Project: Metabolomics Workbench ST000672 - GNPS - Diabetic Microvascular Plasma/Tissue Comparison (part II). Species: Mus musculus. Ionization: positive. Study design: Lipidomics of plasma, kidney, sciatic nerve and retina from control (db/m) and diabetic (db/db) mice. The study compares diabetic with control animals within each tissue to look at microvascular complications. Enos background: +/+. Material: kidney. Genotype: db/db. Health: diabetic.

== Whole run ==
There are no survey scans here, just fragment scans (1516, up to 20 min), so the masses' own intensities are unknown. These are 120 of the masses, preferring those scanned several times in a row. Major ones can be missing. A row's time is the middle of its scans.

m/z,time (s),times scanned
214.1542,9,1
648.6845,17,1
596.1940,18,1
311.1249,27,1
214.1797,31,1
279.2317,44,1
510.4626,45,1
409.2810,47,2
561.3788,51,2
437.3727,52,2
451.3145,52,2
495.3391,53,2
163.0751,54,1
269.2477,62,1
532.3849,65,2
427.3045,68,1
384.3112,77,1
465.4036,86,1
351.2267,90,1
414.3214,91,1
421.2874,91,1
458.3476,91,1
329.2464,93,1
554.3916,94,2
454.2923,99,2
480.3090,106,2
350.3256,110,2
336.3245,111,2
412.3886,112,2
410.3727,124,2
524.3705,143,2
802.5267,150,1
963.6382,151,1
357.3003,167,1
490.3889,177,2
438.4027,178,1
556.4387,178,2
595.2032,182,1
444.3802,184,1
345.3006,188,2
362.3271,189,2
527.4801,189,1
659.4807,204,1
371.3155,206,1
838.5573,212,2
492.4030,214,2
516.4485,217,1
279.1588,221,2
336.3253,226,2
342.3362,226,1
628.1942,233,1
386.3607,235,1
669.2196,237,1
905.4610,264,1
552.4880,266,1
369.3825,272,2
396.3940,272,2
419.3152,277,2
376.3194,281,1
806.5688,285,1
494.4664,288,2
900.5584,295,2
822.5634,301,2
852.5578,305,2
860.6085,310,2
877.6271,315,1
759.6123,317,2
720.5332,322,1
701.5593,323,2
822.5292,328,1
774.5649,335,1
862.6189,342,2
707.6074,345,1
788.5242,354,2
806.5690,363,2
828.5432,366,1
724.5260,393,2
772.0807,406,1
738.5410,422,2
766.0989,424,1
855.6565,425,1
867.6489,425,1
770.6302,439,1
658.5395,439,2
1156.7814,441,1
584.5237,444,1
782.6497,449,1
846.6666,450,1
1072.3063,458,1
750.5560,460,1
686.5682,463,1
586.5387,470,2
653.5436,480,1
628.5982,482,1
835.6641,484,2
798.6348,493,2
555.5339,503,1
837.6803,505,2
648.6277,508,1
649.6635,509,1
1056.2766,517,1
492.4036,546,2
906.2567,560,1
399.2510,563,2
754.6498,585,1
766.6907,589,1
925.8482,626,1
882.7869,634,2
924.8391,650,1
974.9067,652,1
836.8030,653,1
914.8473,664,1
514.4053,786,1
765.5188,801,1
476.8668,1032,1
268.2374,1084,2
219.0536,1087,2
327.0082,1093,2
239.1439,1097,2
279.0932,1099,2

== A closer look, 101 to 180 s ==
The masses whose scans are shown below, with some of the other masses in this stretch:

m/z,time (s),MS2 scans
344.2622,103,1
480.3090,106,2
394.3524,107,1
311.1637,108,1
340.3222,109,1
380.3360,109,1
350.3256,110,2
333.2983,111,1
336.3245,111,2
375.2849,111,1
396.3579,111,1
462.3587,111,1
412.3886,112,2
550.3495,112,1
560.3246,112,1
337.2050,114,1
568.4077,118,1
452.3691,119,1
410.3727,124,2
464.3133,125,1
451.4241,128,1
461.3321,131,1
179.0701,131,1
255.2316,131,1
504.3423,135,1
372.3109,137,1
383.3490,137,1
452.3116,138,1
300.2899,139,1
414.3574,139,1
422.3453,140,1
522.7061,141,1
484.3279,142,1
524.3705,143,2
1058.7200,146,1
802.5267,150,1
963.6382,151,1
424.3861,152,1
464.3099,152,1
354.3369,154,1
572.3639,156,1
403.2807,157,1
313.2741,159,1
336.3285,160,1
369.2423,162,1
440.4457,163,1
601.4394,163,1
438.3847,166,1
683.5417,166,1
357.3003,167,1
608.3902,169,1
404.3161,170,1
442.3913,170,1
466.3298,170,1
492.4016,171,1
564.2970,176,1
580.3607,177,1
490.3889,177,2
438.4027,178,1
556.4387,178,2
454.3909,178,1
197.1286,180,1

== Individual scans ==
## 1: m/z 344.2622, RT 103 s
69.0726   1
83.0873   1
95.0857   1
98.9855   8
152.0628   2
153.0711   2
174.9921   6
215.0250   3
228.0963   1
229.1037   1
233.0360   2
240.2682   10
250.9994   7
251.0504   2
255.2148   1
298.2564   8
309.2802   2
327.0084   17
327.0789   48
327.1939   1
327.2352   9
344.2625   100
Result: Likely formula C19H37NO2S ([M+H]+, ion C19H38NO2S+).

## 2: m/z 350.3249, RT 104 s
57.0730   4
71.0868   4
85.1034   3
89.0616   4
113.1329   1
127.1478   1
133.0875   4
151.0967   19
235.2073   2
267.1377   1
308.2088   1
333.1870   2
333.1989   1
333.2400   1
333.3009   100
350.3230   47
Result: Likely formula C19H40O4 ([M+NH4]+, ion C19H44NO4+).
Fragment ions:
  m/z 151.0967 C6H15O4+
  m/z 333.3009 C19H41O4+ (NH3 lost)
Possible structures for C19H40O4 [M+NH4]+ (probability):
  2-[2-(2-tridecoxyethoxy)ethoxy]ethanol, CCCCCCCCCCCCCOCCOCCOCCO (17%)
  2-[2-[2-(11-methyldodecoxy)ethoxy]ethoxy]ethanol, CC(C)CCCCCCCCCCOCCOCCOCCO (5%)
  something else (78%)

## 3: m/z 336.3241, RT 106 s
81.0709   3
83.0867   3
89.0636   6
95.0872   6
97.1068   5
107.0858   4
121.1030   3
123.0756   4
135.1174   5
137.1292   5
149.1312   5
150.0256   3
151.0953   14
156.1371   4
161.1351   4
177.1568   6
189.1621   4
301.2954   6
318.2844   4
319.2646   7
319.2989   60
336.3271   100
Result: Ion formula C22H42NO+; adduct and structure open. This scan alone may not settle the call.
Fragment ions:
  m/z 81.0709 C6H9+
  m/z 83.0867 C6H11+
  m/z 107.0858 C8H11+
  m/z 135.1174 C10H15+
  m/z 319.2989 C22H39O+ (NH3 lost)
  m/z 336.3271 C22H42NO+ (precursor)

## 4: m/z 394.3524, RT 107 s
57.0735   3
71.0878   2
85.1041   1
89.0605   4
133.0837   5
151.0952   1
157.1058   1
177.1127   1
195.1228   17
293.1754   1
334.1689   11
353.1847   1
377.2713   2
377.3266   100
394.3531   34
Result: Likely formula C21H44O5 ([M+NH4]+, ion C21H48NO5+).
Fragment ions:
  m/z 195.1228 C8H19O5+
  m/z 377.3266 C21H45O5+ (NH3 lost)
  m/z 394.3531 C21H48NO5+ (precursor)
Possible structures for C21H44O5 [M+NH4]+ (probability):
  2-[2-[2-(2-tridecoxyethoxy)ethoxy]ethoxy]ethanol, CCCCCCCCCCCCCOCCOCCOCCOCCO (46%)
  2-[2-[2-[2-(11-methyldodecoxy)ethoxy]ethoxy]ethoxy]ethanol, CC(C)CCCCCCCCCCOCCOCCOCCOCCO (8%)
  something else (46%)

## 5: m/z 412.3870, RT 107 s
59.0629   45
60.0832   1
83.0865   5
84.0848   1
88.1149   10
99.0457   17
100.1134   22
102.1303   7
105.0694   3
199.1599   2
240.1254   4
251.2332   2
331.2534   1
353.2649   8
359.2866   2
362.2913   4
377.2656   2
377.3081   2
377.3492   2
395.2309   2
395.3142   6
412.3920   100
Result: Low-mass fragments fit 105.0694 C8H9+, 83.0865 C6H11+. Formula: undetermined. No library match.

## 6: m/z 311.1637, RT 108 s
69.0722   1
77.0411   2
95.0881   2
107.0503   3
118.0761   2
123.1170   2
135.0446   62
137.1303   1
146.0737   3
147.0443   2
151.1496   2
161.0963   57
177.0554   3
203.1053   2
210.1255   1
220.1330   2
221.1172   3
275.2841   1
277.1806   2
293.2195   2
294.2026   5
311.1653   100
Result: Formula C20H22O3, ion [M+H]+. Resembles Avobenzone (COc1ccc(C(=O)CC(=O)c2ccc(C(C)(C)C)cc2)cc1) but not peak for peak; possibly an isomer.
Fragment ions:
  m/z 123.1170 C9H15+
  m/z 135.0446 C8H7O2+
  m/z 147.0443 C9H7O2+
  m/z 161.0963 C11H13O+
  m/z 177.0554 C10H9O3+
  m/z 311.1653 C20H23O3+ (precursor)

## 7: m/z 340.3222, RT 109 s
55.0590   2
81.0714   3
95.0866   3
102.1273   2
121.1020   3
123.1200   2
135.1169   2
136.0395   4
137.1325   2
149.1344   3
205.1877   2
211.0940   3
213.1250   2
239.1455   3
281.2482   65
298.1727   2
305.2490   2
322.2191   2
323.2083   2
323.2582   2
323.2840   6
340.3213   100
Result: Likely formula C21H42NO2 ([M]+, ion C21H42NO2+). Likely class: Organonitrogen compounds.
Fragment ions:
  m/z 95.0866 C7H11+
  m/z 121.1020 C9H13+
  m/z 281.2482 C18H33O2+ (C3H9N lost)
  m/z 340.3213 C21H42NO2+ (precursor)

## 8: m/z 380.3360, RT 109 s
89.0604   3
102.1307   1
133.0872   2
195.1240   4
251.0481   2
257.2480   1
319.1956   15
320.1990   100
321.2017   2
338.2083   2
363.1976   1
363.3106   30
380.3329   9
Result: Best ion formula, uncertain: C20H46NO5+. This scan alone may not settle the call. Some main peaks are unassigned, so the spectrum may be mixed.

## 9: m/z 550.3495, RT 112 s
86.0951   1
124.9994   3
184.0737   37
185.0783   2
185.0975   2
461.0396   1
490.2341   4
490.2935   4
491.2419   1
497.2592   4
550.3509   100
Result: Ion formula C27H53NO8P+; adduct and structure open. Likely class: Glycerophospholipids.
Fragment ions:
  m/z 124.9994 C2H6O4P+
  m/z 184.0737 C5H15NO4P+
  m/z 185.0975 C13H13O+
  m/z 490.2935 C24H45NO7P+ (C3H8O lost)
  m/z 550.3509 C27H53NO8P+ (precursor)
Possible structures for C27H53NO8P [M+H]+ (probability):
  CCCCCCCCC=CCCCCCCCC(=O)OC(COC=O)COP(=O)(O)OCC[N+](C)(C)C (7%)
  CCCCCCCCC=CCCCCCCCC(=O)OCC(COP(=O)(O)OCC[N+](C)(C)C)OC=O (6%)
  something else (87%)

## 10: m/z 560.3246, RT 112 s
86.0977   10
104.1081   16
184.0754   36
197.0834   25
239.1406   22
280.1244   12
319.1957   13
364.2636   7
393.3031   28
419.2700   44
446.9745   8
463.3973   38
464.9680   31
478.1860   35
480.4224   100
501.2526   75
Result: Losses from the precursor: C3H9N to 501.2526. Low-mass fragments fit 104.1081 C5H14NO+. Formula: undetermined. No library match.

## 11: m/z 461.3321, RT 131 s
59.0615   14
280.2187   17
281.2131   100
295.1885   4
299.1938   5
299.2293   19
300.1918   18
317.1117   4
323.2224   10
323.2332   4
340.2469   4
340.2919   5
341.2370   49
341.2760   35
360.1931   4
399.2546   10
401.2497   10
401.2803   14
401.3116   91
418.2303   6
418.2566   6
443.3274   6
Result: Losses from the precursor: C2H4O2 to 401.3116. Low-mass fragments fit 59.0615 C2H7N2+. Formula: undetermined. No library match.

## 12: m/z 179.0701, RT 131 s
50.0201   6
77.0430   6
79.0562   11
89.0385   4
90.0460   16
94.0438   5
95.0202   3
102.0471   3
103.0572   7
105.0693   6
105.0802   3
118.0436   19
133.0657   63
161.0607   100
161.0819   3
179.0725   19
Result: 4-Methoxycinnamic acid, C10H10O3, [M+H]+, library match (level 2). SMILES COc1ccc(C=CC(=O)O)cc1.
Fragment ions:
  m/z 105.0693 C8H9+ (C2H2O3 lost)
  m/z 133.0657 C9H9O+ (CH2O2 lost)
  m/z 161.0607 C10H9O2+ (H2O lost)
  m/z 179.0725 C10H11O3+ (precursor)

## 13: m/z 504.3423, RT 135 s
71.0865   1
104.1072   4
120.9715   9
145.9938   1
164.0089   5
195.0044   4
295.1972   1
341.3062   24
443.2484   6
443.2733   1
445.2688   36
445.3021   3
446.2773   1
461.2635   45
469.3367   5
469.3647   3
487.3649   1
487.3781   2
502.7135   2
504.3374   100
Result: Losses from the precursor: C3H9N to 445.2688. Low-mass fragments fit 104.1072 C5H14NO+. Formula: undetermined. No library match.

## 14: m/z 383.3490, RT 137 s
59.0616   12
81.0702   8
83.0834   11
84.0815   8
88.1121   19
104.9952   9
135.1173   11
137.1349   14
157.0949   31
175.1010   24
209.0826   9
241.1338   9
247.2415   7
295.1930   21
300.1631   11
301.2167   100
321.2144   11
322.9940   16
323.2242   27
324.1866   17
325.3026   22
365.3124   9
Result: Low-mass fragments fit 135.1173 C10H15+, 88.1121 C5H14N+, 84.0815 C5H10N+, 81.0702 C6H9+. Formula: undetermined. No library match.

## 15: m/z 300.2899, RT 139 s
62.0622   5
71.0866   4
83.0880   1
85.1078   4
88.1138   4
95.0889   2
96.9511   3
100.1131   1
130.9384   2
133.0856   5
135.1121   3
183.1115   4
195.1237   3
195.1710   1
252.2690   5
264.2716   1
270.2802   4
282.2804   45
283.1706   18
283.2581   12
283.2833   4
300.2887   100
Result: Ion formula C18H38NO2+; adduct and structure open.
Fragment ions:
  m/z 71.0866 C5H11+
  m/z 252.2690 C17H34N+ (CH4O2 lost)
  m/z 270.2802 C17H36NO+ (CH2O lost)
  m/z 282.2804 C18H36NO+ (H2O lost)
  m/z 300.2887 C18H38NO2+ (precursor)
Possible structures for C18H37NO2 [M+H]+ (probability):
  3-hydroxytridecanoyl amylamine, CCCCCCCCCCC(O)CC(=O)NCCCCC (13%)
  something else (87%)

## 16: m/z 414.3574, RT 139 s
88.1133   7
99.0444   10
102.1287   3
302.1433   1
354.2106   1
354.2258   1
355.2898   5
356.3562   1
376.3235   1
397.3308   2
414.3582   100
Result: Ion formula C24H48NO4+; adduct and structure open.
Fragment ions:
  m/z 88.1133 C5H14N+
  m/z 99.0444 C5H7O2+
  m/z 102.1287 C6H16N+
  m/z 397.3308 C24H45O4+ (NH3 lost)
  m/z 414.3582 C24H48NO4+ (precursor)

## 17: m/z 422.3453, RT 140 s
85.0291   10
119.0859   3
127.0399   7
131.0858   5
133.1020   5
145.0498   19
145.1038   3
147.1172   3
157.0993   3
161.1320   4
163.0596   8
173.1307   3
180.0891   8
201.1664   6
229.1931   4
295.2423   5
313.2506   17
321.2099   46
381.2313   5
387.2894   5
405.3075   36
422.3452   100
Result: Low-mass fragments fit 147.1172 C11H15+, 133.1020 C10H13+, 131.0858 C10H11+, 127.0399 C6H7O3+, 119.0859 C9H11+, 85.0291 C4H5O2+. Formula: undetermined. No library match.

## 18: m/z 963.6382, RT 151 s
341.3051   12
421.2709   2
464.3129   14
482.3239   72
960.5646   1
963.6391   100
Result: Ion formula C46H97N2O14P2+; adduct and structure open.
Fragment ions:
  m/z 341.3051 C21H41O3+
  m/z 464.3129 C23H47NO6P+
  m/z 963.6391 C46H97N2O14P2+ (precursor)

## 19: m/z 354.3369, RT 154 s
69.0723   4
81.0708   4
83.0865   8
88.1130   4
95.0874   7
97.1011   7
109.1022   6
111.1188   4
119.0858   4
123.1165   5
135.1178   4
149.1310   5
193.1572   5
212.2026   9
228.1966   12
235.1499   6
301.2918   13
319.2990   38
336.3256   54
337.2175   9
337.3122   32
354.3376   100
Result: Ion formula C22H44NO2+; adduct and structure open.
Fragment ions:
  m/z 81.0708 C6H9+
  m/z 83.0865 C6H11+
  m/z 88.1130 C5H14N+
  m/z 97.1011 C7H13+
  m/z 109.1022 C8H13+
  m/z 119.0858 C9H11+
  m/z 123.1165 C9H15+
  m/z 135.1178 C10H15+
  m/z 212.2026 C13H26NO+
  m/z 228.1966 C13H26NO2+
  m/z 319.2990 C22H39O+ (H2O + NH3 lost)
  m/z 336.3256 C22H42NO+ (H2O lost)
  m/z 337.3122 C22H41O2+ (NH3 lost)
  m/z 354.3376 C22H44NO2+ (precursor)

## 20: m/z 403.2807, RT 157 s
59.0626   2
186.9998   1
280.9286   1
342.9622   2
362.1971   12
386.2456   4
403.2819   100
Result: Best ion formula, uncertain: C23H40NaO4+. Another ion of the same compound would help confirm this.

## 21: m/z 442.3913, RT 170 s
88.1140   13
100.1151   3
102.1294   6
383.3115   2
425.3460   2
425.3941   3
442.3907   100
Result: Best ion formula, uncertain: C26H52NO4+. This scan alone may not settle the call.

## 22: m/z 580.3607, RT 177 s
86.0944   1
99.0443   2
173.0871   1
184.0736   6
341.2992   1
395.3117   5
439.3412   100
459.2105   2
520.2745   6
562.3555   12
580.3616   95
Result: Ion formula C28H55NO9P+; adduct and structure open. Likely class: Glycerophospholipids.
Fragment ions:
  m/z 184.0736 C5H15NO4P+
  m/z 439.3412 C26H47O5+
  m/z 580.3616 C28H55NO9P+ (precursor)

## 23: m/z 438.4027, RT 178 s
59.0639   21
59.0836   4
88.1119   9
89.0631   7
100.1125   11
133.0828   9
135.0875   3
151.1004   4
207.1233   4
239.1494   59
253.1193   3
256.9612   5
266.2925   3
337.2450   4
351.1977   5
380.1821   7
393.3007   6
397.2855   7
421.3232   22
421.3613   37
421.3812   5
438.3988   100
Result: Low-mass fragments fit 100.1125 C6H14N+, 88.1119 C5H14N+. Formula: undetermined. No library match.

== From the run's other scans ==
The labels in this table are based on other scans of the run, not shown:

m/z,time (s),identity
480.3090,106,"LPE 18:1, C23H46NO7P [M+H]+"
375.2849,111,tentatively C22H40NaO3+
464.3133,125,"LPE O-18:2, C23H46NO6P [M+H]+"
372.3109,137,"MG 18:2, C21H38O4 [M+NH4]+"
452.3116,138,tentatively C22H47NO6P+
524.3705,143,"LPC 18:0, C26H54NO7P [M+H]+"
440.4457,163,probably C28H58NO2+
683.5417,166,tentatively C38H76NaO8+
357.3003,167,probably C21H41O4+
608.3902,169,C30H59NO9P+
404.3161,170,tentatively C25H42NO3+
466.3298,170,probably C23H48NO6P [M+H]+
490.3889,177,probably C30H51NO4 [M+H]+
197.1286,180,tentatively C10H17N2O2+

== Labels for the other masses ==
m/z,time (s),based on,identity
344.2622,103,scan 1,probably C19H37NO2S [M+H]+
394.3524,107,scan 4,probably C21H44O5 [M+NH4]+
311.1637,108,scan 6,"tentatively Avobenzone or an isomer, C20H22O3 [M+H]+"
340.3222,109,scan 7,probably C21H42NO2 [M]+
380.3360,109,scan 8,tentatively C20H46NO5+ (the spectrum may be mixed)
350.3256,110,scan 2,probably C19H40O4 [M+NH4]+
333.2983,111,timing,probably [M+H]+ of the molecule that gives 350.3256 (C19H40O4)
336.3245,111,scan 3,probably C22H42NO+
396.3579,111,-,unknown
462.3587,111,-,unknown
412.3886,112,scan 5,unknown
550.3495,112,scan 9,C27H53NO8P+
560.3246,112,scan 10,unknown
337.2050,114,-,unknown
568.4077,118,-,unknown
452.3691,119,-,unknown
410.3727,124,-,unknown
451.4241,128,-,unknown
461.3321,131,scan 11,unknown
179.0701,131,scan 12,"putatively 4-Methoxycinnamic acid, C10H10O3 [M+H]+"
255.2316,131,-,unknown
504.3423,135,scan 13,unknown
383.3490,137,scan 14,unknown
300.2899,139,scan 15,C18H38NO2+
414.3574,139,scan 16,C24H48NO4+
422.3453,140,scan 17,unknown
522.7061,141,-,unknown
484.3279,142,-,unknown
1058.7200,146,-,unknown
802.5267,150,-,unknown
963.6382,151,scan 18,C46H97N2O14P2+
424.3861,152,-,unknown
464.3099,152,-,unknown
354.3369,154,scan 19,C22H44NO2+
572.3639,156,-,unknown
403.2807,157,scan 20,tentatively C23H40NaO4+
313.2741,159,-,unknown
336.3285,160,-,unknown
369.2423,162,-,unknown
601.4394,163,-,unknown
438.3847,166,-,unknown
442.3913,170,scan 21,tentatively C26H52NO4+
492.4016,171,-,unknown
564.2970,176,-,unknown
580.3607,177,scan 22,C28H55NO9P+
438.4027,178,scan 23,unknown
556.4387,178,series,"probably an ethoxylated polymer, in a series with steps of C2H4O"
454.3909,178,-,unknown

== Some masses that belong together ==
- At 110 s, 2 masses probably come from one molecule, C19H40O4: 350.3256 [M+NH4]+ and 333.2983 [M+H]+.